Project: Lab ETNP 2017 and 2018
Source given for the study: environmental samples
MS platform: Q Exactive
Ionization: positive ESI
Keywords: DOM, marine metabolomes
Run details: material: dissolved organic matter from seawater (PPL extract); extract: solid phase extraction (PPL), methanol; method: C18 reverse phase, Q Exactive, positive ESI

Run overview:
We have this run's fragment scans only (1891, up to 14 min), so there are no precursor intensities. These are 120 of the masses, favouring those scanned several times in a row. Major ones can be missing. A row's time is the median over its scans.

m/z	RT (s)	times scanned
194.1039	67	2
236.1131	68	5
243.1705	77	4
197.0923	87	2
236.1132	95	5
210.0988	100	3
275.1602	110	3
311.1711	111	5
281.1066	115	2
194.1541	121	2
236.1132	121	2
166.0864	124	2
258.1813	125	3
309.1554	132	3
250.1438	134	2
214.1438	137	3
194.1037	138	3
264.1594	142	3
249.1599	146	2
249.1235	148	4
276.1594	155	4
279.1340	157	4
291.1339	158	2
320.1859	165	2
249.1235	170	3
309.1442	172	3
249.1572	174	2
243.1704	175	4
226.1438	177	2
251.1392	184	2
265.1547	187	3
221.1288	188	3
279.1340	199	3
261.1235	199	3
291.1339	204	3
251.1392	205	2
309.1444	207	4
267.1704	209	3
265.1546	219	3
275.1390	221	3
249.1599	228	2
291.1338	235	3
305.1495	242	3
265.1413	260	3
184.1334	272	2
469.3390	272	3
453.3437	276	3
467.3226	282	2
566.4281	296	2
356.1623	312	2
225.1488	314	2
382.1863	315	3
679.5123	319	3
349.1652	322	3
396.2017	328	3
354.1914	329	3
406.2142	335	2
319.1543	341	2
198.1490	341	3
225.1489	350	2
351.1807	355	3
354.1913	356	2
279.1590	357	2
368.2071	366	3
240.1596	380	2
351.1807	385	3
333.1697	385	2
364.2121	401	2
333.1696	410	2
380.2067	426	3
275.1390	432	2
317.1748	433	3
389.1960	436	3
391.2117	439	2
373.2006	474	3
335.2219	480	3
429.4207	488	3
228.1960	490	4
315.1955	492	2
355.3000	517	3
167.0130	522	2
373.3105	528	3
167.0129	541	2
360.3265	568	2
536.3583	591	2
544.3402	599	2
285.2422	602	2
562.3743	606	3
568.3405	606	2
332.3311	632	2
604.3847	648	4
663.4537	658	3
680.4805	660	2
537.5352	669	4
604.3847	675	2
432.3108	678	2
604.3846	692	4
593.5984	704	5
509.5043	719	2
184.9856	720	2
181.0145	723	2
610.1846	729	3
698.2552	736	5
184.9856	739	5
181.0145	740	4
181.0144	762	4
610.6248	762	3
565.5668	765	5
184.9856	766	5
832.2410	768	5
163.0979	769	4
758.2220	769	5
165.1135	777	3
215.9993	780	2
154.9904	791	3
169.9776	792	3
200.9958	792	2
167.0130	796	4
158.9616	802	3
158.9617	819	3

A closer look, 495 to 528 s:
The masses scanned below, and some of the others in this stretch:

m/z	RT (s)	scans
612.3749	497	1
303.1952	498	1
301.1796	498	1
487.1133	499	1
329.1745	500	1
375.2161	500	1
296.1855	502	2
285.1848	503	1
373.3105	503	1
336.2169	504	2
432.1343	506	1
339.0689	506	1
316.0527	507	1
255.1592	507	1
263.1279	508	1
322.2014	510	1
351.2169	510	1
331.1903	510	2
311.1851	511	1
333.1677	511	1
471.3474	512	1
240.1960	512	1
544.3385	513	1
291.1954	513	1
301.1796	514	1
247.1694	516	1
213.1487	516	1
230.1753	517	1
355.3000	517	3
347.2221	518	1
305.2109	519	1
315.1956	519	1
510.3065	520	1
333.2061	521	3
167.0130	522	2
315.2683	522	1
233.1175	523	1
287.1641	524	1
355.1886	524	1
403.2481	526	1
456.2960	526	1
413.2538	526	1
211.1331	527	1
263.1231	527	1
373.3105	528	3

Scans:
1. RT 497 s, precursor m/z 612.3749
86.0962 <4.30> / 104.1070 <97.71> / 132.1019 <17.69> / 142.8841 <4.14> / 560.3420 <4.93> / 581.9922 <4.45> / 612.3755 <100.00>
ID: By mass alone: 132.1019 C6H14NO2+, 104.1070 C5H14NO+. Possible markers: 104.1070 (choline). Formula candidates: C32H54NO10+, score 0.74. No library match.

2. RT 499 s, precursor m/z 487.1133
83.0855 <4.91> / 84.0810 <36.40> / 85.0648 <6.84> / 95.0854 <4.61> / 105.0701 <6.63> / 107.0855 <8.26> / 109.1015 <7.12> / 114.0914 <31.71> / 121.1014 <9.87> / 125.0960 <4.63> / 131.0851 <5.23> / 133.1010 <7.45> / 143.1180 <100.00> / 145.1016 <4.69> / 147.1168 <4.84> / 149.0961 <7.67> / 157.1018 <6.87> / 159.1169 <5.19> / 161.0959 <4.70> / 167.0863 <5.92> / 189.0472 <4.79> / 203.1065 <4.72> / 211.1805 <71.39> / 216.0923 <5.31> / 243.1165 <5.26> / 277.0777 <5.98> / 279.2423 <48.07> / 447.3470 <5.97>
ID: By mass alone: 159.1169 C12H15+, 157.1018 C12H13+, 149.0961 C10H13O+, 143.1180 C7H15N2O+, 131.0851 C10H11+, 114.0914 C6H12NO+, 109.1015 C8H13+, 107.0855 C8H11+, 105.0701 C8H9+, 85.0648 C5H9O+, 84.0810 C5H10N+. Possible markers: 84.0810 (lysine or pipecolate immonium). No formula scored well. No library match.

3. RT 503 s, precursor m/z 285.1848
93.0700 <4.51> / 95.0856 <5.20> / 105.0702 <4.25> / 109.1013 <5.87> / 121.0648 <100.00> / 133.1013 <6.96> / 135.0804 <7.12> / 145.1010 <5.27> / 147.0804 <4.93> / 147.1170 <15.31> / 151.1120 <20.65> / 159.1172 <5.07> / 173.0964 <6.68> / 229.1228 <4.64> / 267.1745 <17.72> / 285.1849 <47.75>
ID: Putatively Androsta-1,4-Dien-3,17-Dione (C19H24O2, [M+H]+): CC12C=CC(=O)C=C1CCC1C2CCC2(C)C(=O)CCC12.
Fragment ions:
  285.1849 C19H25O2+ precursor
  267.1745 C19H23O+ (loss of H2O)
  173.0964 C12H13O+ (loss of C7H12O)
  159.1172 C12H15+ (loss of C7H10O2)
  151.1120 C10H15O+ (loss of C9H10O)
  147.1170 C11H15+ (loss of C8H10O2)
  147.0804 C10H11O+ (loss of C9H14O)
  145.1010 C11H13+ (loss of C8H12O2)
  135.0804 C9H11O+ (loss of C10H14O)
  121.0648 C8H9O+ (loss of C11H16O)
  109.1013 C8H13+ (loss of C11H12O2)
  105.0702 C8H9+ (loss of C11H16O2)
  95.0856 C7H11+ (loss of C12H14O2)
  93.0700 C7H9+ (loss of C12H16O2)

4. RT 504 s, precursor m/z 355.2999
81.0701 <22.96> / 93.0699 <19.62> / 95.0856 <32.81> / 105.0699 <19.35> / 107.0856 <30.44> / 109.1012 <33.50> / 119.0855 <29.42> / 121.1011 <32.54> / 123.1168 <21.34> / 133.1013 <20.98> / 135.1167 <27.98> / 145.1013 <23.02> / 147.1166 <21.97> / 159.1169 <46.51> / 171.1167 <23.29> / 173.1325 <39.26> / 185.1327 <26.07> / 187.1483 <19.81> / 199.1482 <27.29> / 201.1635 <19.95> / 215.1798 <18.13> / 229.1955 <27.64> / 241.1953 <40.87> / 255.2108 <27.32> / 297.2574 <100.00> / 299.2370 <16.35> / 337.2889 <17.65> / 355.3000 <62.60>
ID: Ion formula C25H39O+; adduct and structure open. Confidence 1.00.
Fragment ions:
  355.3000 C25H39O+ precursor
  337.2889 C25H37+ (loss of H2O)
  299.2370 C21H31O+ (loss of C4H8)
  297.2574 C22H33+ (loss of C3H6O)
  255.2108 C19H27+ (loss of C6H12O)
  241.1953 C18H25+ (loss of C7H14O)
  229.1955 C17H25+ (loss of C8H14O)
  215.1798 C16H23+ (loss of C9H16O)
  201.1635 C15H21+ (loss of C10H18O)
  199.1482 C15H19+ (loss of C10H20O)
  187.1483 C14H19+ (loss of C11H20O)
  185.1327 C14H17+ (loss of C11H22O)
  173.1325 C13H17+ (loss of C12H22O)
  171.1167 C13H15+ (loss of C12H24O)
  159.1169 C12H15+ (loss of C13H24O)
  147.1166 C11H15+
  145.1013 C11H13+
  135.1167 C10H15+
  123.1168 C9H15+
  119.0855 C9H11+
  109.1012 C8H13+
  107.0856 C8H11+
  105.0699 C8H9+
  95.0856 C7H11+
  93.0699 C7H9+
  81.0701 C6H9+

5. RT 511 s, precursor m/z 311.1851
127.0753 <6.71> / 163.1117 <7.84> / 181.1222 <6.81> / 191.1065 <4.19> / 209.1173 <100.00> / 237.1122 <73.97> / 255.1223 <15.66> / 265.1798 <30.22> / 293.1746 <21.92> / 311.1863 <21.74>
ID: Ion formula C17H27O5+; adduct and structure open. Confidence 0.94.
Fragment ions:
  311.1863 C17H27O5+ precursor
  293.1746 C17H25O4+ (loss of H2O)
  265.1798 C16H25O3+ (loss of CH2O2)
  255.1223 C13H19O5+ (loss of C4H8)
  237.1122 C13H17O4+ (loss of C4H10O)
  209.1173 C12H17O3+ (loss of C5H10O2)
  191.1065 C12H15O2+ (loss of C5H12O3)
  181.1222 C11H17O2+ (loss of C6H10O3)
  163.1117 C11H15O+ (loss of C6H12O4)
  127.0753 C7H11O2+ (loss of C10H16O3)

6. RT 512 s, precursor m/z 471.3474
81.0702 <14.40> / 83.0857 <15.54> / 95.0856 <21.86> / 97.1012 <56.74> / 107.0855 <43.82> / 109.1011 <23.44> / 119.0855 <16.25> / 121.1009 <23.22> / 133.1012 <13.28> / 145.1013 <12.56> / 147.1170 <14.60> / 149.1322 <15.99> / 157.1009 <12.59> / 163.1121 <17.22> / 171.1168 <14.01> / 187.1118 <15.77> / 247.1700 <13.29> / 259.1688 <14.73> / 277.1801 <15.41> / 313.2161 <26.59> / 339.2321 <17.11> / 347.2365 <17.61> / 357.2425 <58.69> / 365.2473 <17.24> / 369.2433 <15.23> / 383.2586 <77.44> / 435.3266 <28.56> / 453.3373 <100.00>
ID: Ion formula C30H47O4+; adduct and structure open. Confidence 1.00.
Fragment ions:
  453.3373 C30H45O3+ (loss of H2O)
  435.3266 C30H43O2+ (loss of 2 H2O)
  383.2586 C25H35O3+ (loss of C5H12O)
  369.2433 C24H33O3+ (loss of C6H14O)
  357.2425 C23H33O3+ (loss of C7H14O)
  339.2321 C23H31O2+ (loss of C7H16O2)
  313.2161 C21H29O2+ (loss of C9H18O2)
  277.1801 C17H25O3+ (loss of C13H22O)
  259.1688 C17H23O2+
  247.1700 C16H23O2+
  187.1118 C13H15O+
  171.1168 C13H15+
  163.1121 C11H15O+
  157.1009 C12H13+
  149.1322 C11H17+
  147.1170 C11H15+
  145.1013 C11H13+
  119.0855 C9H11+
  109.1011 C8H13+
  107.0855 C8H11+
  97.1012 C7H13+
  95.0856 C7H11+
  83.0857 C6H11+
  81.0702 C6H9+

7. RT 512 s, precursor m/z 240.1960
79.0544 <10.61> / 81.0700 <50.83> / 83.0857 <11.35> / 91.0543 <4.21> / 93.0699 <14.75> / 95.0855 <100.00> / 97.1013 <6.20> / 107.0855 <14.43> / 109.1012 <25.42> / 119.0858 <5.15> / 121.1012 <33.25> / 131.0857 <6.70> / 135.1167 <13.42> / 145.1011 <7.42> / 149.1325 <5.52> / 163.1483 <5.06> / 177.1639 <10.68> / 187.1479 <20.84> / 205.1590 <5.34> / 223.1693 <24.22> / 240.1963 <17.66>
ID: Ion formula C14H26NO2+; adduct and structure open. Confidence 0.99.
Fragment ions:
  240.1963 C14H26NO2+ precursor
  223.1693 C14H23O2+ (loss of NH3)
  205.1590 C14H21O+ (loss of H2O + NH3)
  187.1479 C14H19+ (loss of 2 H2O + NH3)
  177.1639 C13H21+ (loss of CH5NO2)
  163.1483 C12H19+ (loss of C2H7NO2)
  149.1325 C11H17+ (loss of C3H9NO2)
  145.1011 C11H13+
  135.1167 C10H15+ (loss of C4H11NO2)
  131.0857 C10H11+
  119.0858 C9H11+
  109.1012 C8H13+ (loss of C6H13NO2)
  107.0855 C8H11+ (loss of C6H15NO2)
  97.1013 C7H13+ (loss of C7H13NO2)
  95.0855 C7H11+ (loss of C7H15NO2)
  93.0699 C7H9+ (loss of C7H17NO2)
  91.0543 C7H7+
  83.0857 C6H11+ (loss of C8H15NO2)
  81.0700 C6H9+ (loss of C8H17NO2)
  79.0544 C6H7+ (loss of C8H19NO2)

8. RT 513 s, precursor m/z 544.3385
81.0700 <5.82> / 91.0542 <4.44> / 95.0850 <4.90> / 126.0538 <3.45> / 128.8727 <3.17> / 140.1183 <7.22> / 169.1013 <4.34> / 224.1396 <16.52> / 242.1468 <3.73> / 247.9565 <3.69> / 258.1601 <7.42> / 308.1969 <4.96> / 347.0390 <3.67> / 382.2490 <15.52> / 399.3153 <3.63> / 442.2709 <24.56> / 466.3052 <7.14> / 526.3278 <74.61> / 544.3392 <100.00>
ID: Neutral losses: H2O to 526.3278. Formula candidates: C30H46N3O6+, score 0.83. Top candidate: [M+H]+ of C30H45N3O6. Under C30H46N3O6+: fragments: 526.3278 C30H44N3O5+, 466.3052 C28H40N3O3+, 442.2709 C25H36N3O4+, 382.2490 C23H32N3O2+, 308.1969 C16H26N3O3+, 258.1601 C15H20N3O+, 224.1396 C11H18N3O2+, 169.1013 C13H13+, 140.1183 C7H14N3+, 95.0850 C7H11+, 91.0542 C7H7+, 81.0700 C6H9+. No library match.

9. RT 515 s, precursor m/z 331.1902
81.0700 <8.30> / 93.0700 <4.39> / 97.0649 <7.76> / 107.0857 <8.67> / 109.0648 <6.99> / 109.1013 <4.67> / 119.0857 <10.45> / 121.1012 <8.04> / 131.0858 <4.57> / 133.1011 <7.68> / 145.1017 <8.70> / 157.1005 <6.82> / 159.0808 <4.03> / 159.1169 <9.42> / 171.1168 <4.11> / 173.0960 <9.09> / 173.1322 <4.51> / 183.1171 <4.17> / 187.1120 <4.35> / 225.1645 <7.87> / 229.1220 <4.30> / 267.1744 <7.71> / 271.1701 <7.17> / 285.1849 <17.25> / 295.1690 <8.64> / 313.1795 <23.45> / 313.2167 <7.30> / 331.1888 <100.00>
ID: Ion formula C20H27O4+; adduct and structure open. Confidence 0.99.
Fragment ions:
  331.1888 C20H27O4+ precursor
  313.1795 C20H25O3+ (loss of H2O)
  295.1690 C20H23O2+ (loss of 2 H2O)
  285.1849 C19H25O2+ (loss of CH2O2)
  271.1701 C18H23O2+ (loss of C2H4O2)
  267.1744 C19H23O+ (loss of CH2O2 + H2O)
  229.1220 C15H17O2+ (loss of C5H10O2)
  225.1645 C17H21+ (loss of C3H6O4)
  187.1120 C13H15O+ (loss of C7H12O3)
  183.1171 C14H15+ (loss of C6H12O4)
  173.1322 C13H17+ (loss of C7H10O4)
  173.0960 C12H13O+ (loss of C8H14O3)
  171.1168 C13H15+ (loss of C7H12O4)
  159.1169 C12H15+ (loss of C8H12O4)
  159.0808 C11H11O+ (loss of C9H16O3)
  157.1005 C12H13+ (loss of C8H14O4)
  145.1017 C11H13+ (loss of C9H14O4)
  131.0858 C10H11+
  119.0857 C9H11+
  109.1013 C8H13+
  109.0648 C7H9O+
  107.0857 C8H11+
  97.0649 C6H9O+
  93.0700 C7H9+
  81.0700 C6H9+

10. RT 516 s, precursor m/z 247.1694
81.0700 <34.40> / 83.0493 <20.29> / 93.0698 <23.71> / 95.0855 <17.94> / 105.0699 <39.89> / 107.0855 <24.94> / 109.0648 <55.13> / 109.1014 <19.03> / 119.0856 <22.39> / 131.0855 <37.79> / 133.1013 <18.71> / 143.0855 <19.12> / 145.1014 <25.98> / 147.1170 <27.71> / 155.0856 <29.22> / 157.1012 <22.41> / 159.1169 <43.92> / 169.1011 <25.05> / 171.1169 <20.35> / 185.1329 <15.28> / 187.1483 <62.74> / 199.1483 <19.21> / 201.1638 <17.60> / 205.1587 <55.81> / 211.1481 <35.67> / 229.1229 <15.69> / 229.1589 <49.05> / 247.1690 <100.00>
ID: Ion formula C16H23O2+; adduct and structure open. Confidence 1.00.
Fragment ions:
  247.1690 C16H23O2+ precursor
  229.1589 C16H21O+ (loss of H2O)
  211.1481 C16H19+ (loss of 2 H2O)
  205.1587 C14H21O+ (loss of C2H2O)
  201.1638 C15H21+ (loss of CH2O2)
  199.1483 C15H19+ (loss of CH4O2)
  187.1483 C14H19+ (loss of C2H4O2)
  185.1329 C14H17+ (loss of C2H6O2)
  171.1169 C13H15+ (loss of C3H8O2)
  169.1011 C13H13+
  159.1169 C12H15+ (loss of C4H8O2)
  157.1012 C12H13+ (loss of C4H10O2)
  147.1170 C11H15+ (loss of C5H8O2)
  145.1014 C11H13+ (loss of C5H10O2)
  143.0855 C11H11+ (loss of C5H12O2)
  131.0855 C10H11+ (loss of C6H12O2)
  119.0856 C9H11+ (loss of C7H12O2)
  109.1014 C8H13+ (loss of C8H10O2)
  109.0648 C7H9O+ (loss of C9H14O)
  107.0855 C8H11+ (loss of C8H12O2)
  105.0699 C8H9+ (loss of C8H14O2)
  95.0855 C7H11+ (loss of C9H12O2)
  93.0698 C7H9+ (loss of C9H14O2)
  83.0493 C5H7O+ (loss of C11H16O)
  81.0700 C6H9+ (loss of C10H14O2)

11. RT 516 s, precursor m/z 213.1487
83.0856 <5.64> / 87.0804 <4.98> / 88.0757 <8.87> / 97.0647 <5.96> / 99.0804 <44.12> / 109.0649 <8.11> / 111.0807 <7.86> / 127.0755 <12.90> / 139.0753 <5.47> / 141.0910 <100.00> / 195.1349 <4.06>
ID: Ion formula C12H21O3+; adduct and structure open. Confidence 1.00.
Fragment ions:
  141.0910 C8H13O2+ (loss of C4H8O)
  139.0753 C8H11O2+ (loss of C4H10O)
  127.0755 C7H11O2+ (loss of C5H10O)
  111.0807 C7H11O+ (loss of C5H10O2)
  109.0649 C7H9O+ (loss of C5H12O2)
  99.0804 C6H11O+ (loss of C6H10O2)
  97.0647 C6H9O+ (loss of C6H12O2)
  87.0804 C5H11O+ (loss of C7H10O2)
  83.0856 C6H11+ (loss of C6H10O3)

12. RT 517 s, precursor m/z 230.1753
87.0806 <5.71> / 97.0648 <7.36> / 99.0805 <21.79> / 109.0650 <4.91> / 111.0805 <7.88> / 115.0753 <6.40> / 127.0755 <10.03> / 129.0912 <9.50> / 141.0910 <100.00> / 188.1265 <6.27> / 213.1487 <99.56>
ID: Likely formula C12H20O3 ([M+NH4]+, ion C12H24NO3+). Confidence 0.94.
Fragment ions:
  213.1487 C12H21O3+ (loss of NH3)
  141.0910 C8H13O2+ (loss of C4H11NO)
  129.0912 C7H13O2+ (loss of C5H11NO)
  127.0755 C7H11O2+ (loss of C5H13NO)
  115.0753 C6H11O2+ (loss of C6H13NO)
  111.0805 C7H11O+ (loss of C5H13NO2)
  109.0650 C7H9O+
  99.0805 C6H11O+ (loss of C6H13NO2)
  97.0648 C6H9O+ (loss of C6H15NO2)
  87.0806 C5H11O+ (loss of C7H13NO2)

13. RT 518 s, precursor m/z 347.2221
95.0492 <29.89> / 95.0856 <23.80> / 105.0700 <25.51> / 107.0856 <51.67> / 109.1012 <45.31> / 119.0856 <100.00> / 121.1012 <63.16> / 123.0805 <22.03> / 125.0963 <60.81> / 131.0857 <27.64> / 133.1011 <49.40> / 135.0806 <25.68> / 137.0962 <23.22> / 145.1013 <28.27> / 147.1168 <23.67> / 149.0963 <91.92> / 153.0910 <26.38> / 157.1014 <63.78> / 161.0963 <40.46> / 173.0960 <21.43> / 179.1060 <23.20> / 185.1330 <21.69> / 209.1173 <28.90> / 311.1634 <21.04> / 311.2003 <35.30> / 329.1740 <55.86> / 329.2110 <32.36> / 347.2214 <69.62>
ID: Ion formula C21H31O4+; adduct and structure open. Confidence 0.99.
Candidates for C21H32O5 [M+H-H2O]+, with the chance of each:
  6% Pteridic acid A, CCC1C=CC2(OC1C)OC(C(C)C=CC=CC(=O)O)C(C)C(O)C2C
  4% Mycinamicin IV aglycone, CCC1OC(=O)C=CC(C)C(O)C(C)CC(C)C(=O)C=CC=CC1CO
  90% other
Fragment ions:
  347.2214 C21H31O4+ precursor
  329.2110 C21H29O3+ (loss of H2O)
  311.2003 C21H27O2+ (loss of 2 H2O)
  209.1173 C12H17O3+ (loss of C9H14O)
  185.1330 C14H17+ (loss of C7H14O4)
  179.1060 C11H15O2+ (loss of C10H16O2)
  173.0960 C12H13O+ (loss of C9H18O3)
  161.0963 C11H13O+ (loss of C10H18O3)
  157.1014 C12H13+ (loss of C9H18O4)
  153.0910 C9H13O2+ (loss of C12H18O2)
  149.0963 C10H13O+ (loss of C11H18O3)
  147.1168 C11H15+
  145.1013 C11H13+
  137.0962 C9H13O+
  135.0806 C9H11O+
  131.0857 C10H11+
  125.0963 C8H13O+
  123.0805 C8H11O+
  119.0856 C9H11+
  109.1012 C8H13+
  107.0856 C8H11+
  105.0700 C8H9+
  95.0856 C7H11+
  95.0492 C6H7O+

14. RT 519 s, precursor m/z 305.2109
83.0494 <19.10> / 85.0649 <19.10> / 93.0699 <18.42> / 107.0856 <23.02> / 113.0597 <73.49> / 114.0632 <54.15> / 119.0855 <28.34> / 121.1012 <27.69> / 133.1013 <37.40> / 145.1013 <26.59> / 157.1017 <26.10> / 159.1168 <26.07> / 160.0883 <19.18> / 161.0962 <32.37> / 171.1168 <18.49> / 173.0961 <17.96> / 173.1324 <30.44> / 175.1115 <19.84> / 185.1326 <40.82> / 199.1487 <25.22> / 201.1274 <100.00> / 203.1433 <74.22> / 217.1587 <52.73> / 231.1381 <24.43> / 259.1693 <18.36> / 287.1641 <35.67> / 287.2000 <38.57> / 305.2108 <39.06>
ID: Ion formula C19H29O3+; adduct and structure open. Confidence 1.00.
Fragment ions:
  305.2108 C19H29O3+ precursor
  287.2000 C19H27O2+ (loss of H2O)
  259.1693 C17H23O2+ (loss of C2H6O)
  231.1381 C15H19O2+ (loss of C4H10O)
  217.1587 C15H21O+ (loss of C4H8O2)
  203.1433 C14H19O+ (loss of C5H10O2)
  201.1274 C14H17O+ (loss of C5H12O2)
  199.1487 C15H19+ (loss of C4H10O3)
  185.1326 C14H17+ (loss of C5H12O3)
  175.1115 C12H15O+ (loss of C7H14O2)
  173.1324 C13H17+ (loss of C6H12O3)
  173.0961 C12H13O+ (loss of C7H16O2)
  171.1168 C13H15+ (loss of C6H14O3)
  161.0962 C11H13O+ (loss of C8H16O2)
  160.0883 C11H12O+•
  159.1168 C12H15+ (loss of C7H14O3)
  157.1017 C12H13+ (loss of C7H16O3)
  145.1013 C11H13+ (loss of C8H16O3)
  119.0855 C9H11+ (loss of C10H18O3)
  113.0597 C6H9O2+ (loss of C13H20O)
  107.0856 C8H11+ (loss of C11H18O3)
  93.0699 C7H9+
  85.0649 C5H9O+
  83.0494 C5H7O+

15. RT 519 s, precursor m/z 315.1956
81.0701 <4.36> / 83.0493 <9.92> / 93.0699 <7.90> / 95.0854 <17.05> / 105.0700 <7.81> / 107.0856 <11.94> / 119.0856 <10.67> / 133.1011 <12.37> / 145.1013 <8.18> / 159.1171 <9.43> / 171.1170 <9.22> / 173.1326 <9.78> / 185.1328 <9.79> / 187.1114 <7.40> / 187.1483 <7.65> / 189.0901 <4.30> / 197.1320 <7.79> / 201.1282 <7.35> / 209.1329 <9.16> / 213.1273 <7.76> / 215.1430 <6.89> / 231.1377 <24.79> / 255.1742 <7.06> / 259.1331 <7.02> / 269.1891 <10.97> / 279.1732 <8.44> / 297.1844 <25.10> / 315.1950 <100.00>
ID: Level 3: related to the [M+H-H2O]+ ion of 7-hydroxy-10-(hydroxymethyl)-4,8,11,15-tetramethylbicyclo[11.2.0]pentadeca-4,8,14-trien-6-one, CC1=CC(=O)C(O)C(C)=CC(CO)C(C)CC2C=C(C)C2CC1, with +O -H2 (+13.9793 Da). Ion formula C20H27O3+. The scaffold is a hypothesis.
Fragment ions:
  315.1950 C20H27O3+ precursor
  297.1844 C20H25O2+ (loss of H2O)
  269.1891 C19H25O+ (loss of CH2O2)
  259.1331 C16H19O3+ (loss of C4H8)
  215.1430 C15H19O+ (loss of C5H8O2)
  213.1273 C15H17O+ (loss of C5H10O2)
  209.1329 C16H17+ (loss of C4H10O3)
  201.1282 C14H17O+ (loss of C6H10O2)
  189.0901 C12H13O2+ (loss of C8H14O)
  187.1483 C14H19+ (loss of C6H8O3)
  187.1114 C13H15O+ (loss of C7H12O2)
  185.1328 C14H17+ (loss of C6H10O3)
  173.1326 C13H17+ (loss of C7H10O3)
  171.1170 C13H15+ (loss of C7H12O3)
  159.1171 C12H15+ (loss of C8H12O3)
  145.1013 C11H13+ (loss of C9H14O3)
  119.0856 C9H11+ (loss of C11H16O3)
  107.0856 C8H11+
  105.0700 C8H9+
  95.0854 C7H11+
  93.0699 C7H9+
  83.0493 C5H7O+
  81.0701 C6H9+

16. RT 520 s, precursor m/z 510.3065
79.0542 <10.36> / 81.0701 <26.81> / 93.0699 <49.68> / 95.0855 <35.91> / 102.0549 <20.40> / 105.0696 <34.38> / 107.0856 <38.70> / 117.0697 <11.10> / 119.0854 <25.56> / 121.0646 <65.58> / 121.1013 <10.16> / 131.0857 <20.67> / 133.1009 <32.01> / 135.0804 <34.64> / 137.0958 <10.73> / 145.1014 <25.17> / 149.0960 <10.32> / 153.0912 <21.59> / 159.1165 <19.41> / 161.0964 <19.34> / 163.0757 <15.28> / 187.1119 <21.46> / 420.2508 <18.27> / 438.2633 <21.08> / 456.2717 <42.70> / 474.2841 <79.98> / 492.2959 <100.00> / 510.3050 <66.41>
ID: Ion formula C27H44NO8+; adduct and structure open. Confidence 1.00.
Fragment ions:
  510.3050 C27H44NO8+ precursor
  492.2959 C27H42NO7+ (loss of H2O)
  474.2841 C27H40NO6+ (loss of 2 H2O)
  456.2717 C24H40O8+•
  438.2633 C27H36NO4+
  420.2508 C24H36O6+•
  187.1119 C13H15O+
  163.0757 C10H11O2+
  161.0964 C11H13O+
  159.1165 C12H15+
  153.0912 C9H13O2+
  149.0960 C10H13O+
  145.1014 C11H13+
  137.0958 C9H13O+
  135.0804 C9H11O+
  131.0857 C10H11+
  121.0646 C8H9O+
  119.0854 C9H11+
  117.0697 C9H9+
  107.0856 C8H11+
  105.0696 C8H9+
  102.0549 C4H8NO2+
  95.0855 C7H11+
  93.0699 C7H9+
  81.0701 C6H9+
  79.0542 C6H7+

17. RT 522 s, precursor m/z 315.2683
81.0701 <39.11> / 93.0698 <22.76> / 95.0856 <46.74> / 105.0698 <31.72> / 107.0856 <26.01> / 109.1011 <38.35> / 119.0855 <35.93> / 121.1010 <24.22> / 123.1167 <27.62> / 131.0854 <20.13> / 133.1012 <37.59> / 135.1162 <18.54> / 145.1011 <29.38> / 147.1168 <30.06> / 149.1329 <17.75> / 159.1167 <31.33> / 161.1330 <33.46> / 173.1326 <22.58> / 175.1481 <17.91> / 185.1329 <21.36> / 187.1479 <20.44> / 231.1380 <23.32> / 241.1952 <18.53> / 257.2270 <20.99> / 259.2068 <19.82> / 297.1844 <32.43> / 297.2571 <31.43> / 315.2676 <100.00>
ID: Ion formula C22H35O+; adduct and structure open. Confidence 1.00.
Candidates, with the chance of each:
  22% Ganaxolone, CC(=O)C1CCC2C3CCC4CC(C)(O)CCC4(C)C3CCC12C as [M+H-H2O]+
  19% CC(=O)C1CCC2C3CC=C4CC(C)CCC4(C)C3CCC12C as [M+H]+
  7% CC(=O)C1CCC2C1(C)CCC1C3(C)CCC(O)CC3CCC12C as [M+H-H2O]+
  7% CC=C1CCC2C3CCC4CC(C)(O)CCC4(C)C3CC(O)C12C as [M+H-H2O]+
  7% CC(CO)C1CCC2C3CC=C4CC(O)CCC4(C)C3CCC12C as [M+H-H2O]+
  38% other
Fragment ions:
  315.2676 C22H35O+ precursor
  297.2571 C22H33+ (loss of H2O)
  257.2270 C19H29+ (loss of C3H6O)
  241.1952 C18H25+ (loss of C4H10O)
  187.1479 C14H19+ (loss of C8H16O)
  185.1329 C14H17+ (loss of C8H18O)
  175.1481 C13H19+ (loss of C9H16O)
  173.1326 C13H17+ (loss of C9H18O)
  161.1330 C12H17+ (loss of C10H18O)
  159.1167 C12H15+ (loss of C10H20O)
  149.1329 C11H17+ (loss of C11H18O)
  147.1168 C11H15+ (loss of C11H20O)
  145.1011 C11H13+ (loss of C11H22O)
  135.1162 C10H15+ (loss of C12H20O)
  131.0854 C10H11+ (loss of C12H24O)
  123.1167 C9H15+ (loss of C13H20O)
  119.0855 C9H11+ (loss of C13H24O)
  109.1011 C8H13+
  107.0856 C8H11+
  105.0698 C8H9+
  95.0856 C7H11+
  93.0698 C7H9+
  81.0701 C6H9+

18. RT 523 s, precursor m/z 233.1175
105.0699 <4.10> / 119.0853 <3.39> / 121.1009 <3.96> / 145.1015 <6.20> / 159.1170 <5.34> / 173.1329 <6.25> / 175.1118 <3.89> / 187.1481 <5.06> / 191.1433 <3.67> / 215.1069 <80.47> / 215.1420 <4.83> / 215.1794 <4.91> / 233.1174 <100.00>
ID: Ion formula C14H17O3+; adduct and structure open. Confidence 1.00.
Fragment ions:
  233.1174 C14H17O3+ precursor
  215.1069 C14H15O2+ (loss of H2O)
  175.1118 C12H15O+ (loss of C2H2O2)
  159.1170 C12H15+ (loss of C2H2O3)
  145.1015 C11H13+ (loss of C3H4O3)
  119.0853 C9H11+ (loss of C5H6O3)
  105.0699 C8H9+ (loss of C6H8O3)

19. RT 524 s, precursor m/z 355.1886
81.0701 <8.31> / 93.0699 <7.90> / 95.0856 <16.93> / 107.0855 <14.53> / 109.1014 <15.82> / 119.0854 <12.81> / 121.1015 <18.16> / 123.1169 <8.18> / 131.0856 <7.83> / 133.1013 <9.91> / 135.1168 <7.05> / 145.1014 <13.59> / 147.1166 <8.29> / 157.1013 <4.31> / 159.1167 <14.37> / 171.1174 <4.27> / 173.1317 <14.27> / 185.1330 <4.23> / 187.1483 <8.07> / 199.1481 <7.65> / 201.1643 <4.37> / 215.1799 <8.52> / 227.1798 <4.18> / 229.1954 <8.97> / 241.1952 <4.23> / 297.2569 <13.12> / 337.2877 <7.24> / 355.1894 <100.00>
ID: Likely formula C20H28O4 ([M+Na]+, ion C20H28NaO4+). Confidence 0.98.
Candidates for C20H28O4 [M+Na]+, with the chance of each:
  6% CC(C)(O)c1ccc2c(c1)C(O)CC1C(C)(C(=O)O)CCCC21C
  4% CC1CC(O)C2(C)C(C(=O)O)=CCCC2C1(C)CCc1ccoc1
  90% other
Fragment ions:
  355.1894 C20H28NaO4+ precursor
  241.1952 C18H25+ (loss of C2H3NaO4)
  229.1954 C17H25+ (loss of C3H3NaO4)
  227.1798 C17H23+ (loss of C3H5NaO4)
  215.1799 C16H23+ (loss of C4H5NaO4)
  201.1643 C15H21+ (loss of C5H7NaO4)
  199.1481 C15H19+ (loss of C5H9NaO4)
  187.1483 C14H19+ (loss of C6H9NaO4)
  185.1330 C14H17+ (loss of C6H11NaO4)
  173.1317 C13H17+ (loss of C7H11NaO4)
  171.1174 C13H15+ (loss of C7H13NaO4)
  159.1167 C12H15+ (loss of C8H13NaO4)
  157.1013 C12H13+ (loss of C8H15NaO4)
  147.1166 C11H15+
  145.1014 C11H13+
  135.1168 C10H15+
  131.0856 C10H11+
  123.1169 C9H15+
  119.0854 C9H11+
  109.1014 C8H13+
  107.0855 C8H11+
  95.0856 C7H11+
  93.0699 C7H9+
  81.0701 C6H9+

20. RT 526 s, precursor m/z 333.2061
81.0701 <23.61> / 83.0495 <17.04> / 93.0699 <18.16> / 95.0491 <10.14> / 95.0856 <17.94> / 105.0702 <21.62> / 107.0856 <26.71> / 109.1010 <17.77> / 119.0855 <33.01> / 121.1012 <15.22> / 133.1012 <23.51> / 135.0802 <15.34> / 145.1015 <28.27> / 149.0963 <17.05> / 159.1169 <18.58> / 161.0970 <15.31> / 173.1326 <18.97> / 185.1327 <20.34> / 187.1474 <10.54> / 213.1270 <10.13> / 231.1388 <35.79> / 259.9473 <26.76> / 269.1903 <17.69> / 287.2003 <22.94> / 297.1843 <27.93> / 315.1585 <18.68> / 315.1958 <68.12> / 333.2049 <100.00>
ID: Ion formula C20H29O4+; adduct and structure open. Confidence 0.99.
Fragment ions:
  333.2049 C20H29O4+ precursor
  315.1958 C20H27O3+ (loss of H2O)
  297.1843 C20H25O2+ (loss of 2 H2O)
  287.2003 C19H27O2+ (loss of CH2O2)
  269.1903 C19H25O+ (loss of CH2O2 + H2O)
  231.1388 C15H19O2+ (loss of C5H10O2)
  213.1270 C15H17O+ (loss of C5H12O3)
  187.1474 C14H19+ (loss of C6H10O4)
  185.1327 C14H17+ (loss of C6H12O4)
  173.1326 C13H17+ (loss of C7H12O4)
  161.0970 C11H13O+ (loss of C9H16O3)
  159.1169 C12H15+ (loss of C8H14O4)
  149.0963 C10H13O+ (loss of C10H16O3)
  145.1015 C11H13+ (loss of C9H16O4)
  135.0802 C9H11O+ (loss of C11H18O3)
  119.0855 C9H11+
  109.1010 C8H13+
  107.0856 C8H11+
  105.0702 C8H9+
  95.0856 C7H11+
  95.0491 C6H7O+
  93.0699 C7H9+
  83.0495 C5H7O+
  81.0701 C6H9+

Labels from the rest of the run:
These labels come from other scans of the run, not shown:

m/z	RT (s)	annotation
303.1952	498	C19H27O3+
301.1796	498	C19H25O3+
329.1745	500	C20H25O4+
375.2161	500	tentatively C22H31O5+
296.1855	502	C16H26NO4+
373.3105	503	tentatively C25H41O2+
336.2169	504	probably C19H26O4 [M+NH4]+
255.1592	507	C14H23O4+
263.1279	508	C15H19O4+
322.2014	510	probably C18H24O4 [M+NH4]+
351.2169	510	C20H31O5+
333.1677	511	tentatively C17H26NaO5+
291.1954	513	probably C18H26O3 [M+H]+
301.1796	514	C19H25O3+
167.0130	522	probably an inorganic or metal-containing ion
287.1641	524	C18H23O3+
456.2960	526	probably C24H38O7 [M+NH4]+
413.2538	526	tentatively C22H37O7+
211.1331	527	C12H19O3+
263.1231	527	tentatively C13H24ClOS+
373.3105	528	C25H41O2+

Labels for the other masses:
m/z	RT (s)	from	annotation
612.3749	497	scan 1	no label
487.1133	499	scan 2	no label
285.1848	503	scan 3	putatively Androsta-1,4-Dien-3,17-Dione, C19H24O2 [M+H]+
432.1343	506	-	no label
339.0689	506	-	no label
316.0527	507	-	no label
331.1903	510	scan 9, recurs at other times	C20H27O4+ (perhaps background, or a peak's tail)
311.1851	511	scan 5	C17H27O5+
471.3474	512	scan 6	C30H47O4+
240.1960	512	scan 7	C14H26NO2+
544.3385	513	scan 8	no label
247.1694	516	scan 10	C16H23O2+
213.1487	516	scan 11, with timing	probably [M+H]+ of the molecule that gives 230.1753 (C12H20O3)
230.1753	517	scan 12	probably C12H20O3 [M+NH4]+
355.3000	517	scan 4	C25H39O+
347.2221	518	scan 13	C21H31O4+
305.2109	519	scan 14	C19H29O3+
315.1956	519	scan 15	C20H27O3+
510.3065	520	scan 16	C27H44NO8+
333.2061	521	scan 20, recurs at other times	C20H29O4+ (perhaps background, or a peak's tail)
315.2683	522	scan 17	C22H35O+
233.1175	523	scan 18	C14H17O3+
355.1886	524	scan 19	probably C20H28O4 [M+Na]+
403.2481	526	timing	probably [M+H-2H2O]+ of the molecule that gives 456.2960 (C24H38O7)

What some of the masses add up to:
- At 517 s, 2 masses probably come from one molecule, C12H20O3: 230.1753 [M+NH4]+ and 213.1487 [M+H]+.
- At 526 s, 2 masses probably come from one molecule, C24H38O7: 456.2960 [M+NH4]+ and 403.2481 [M+H-2H2O]+.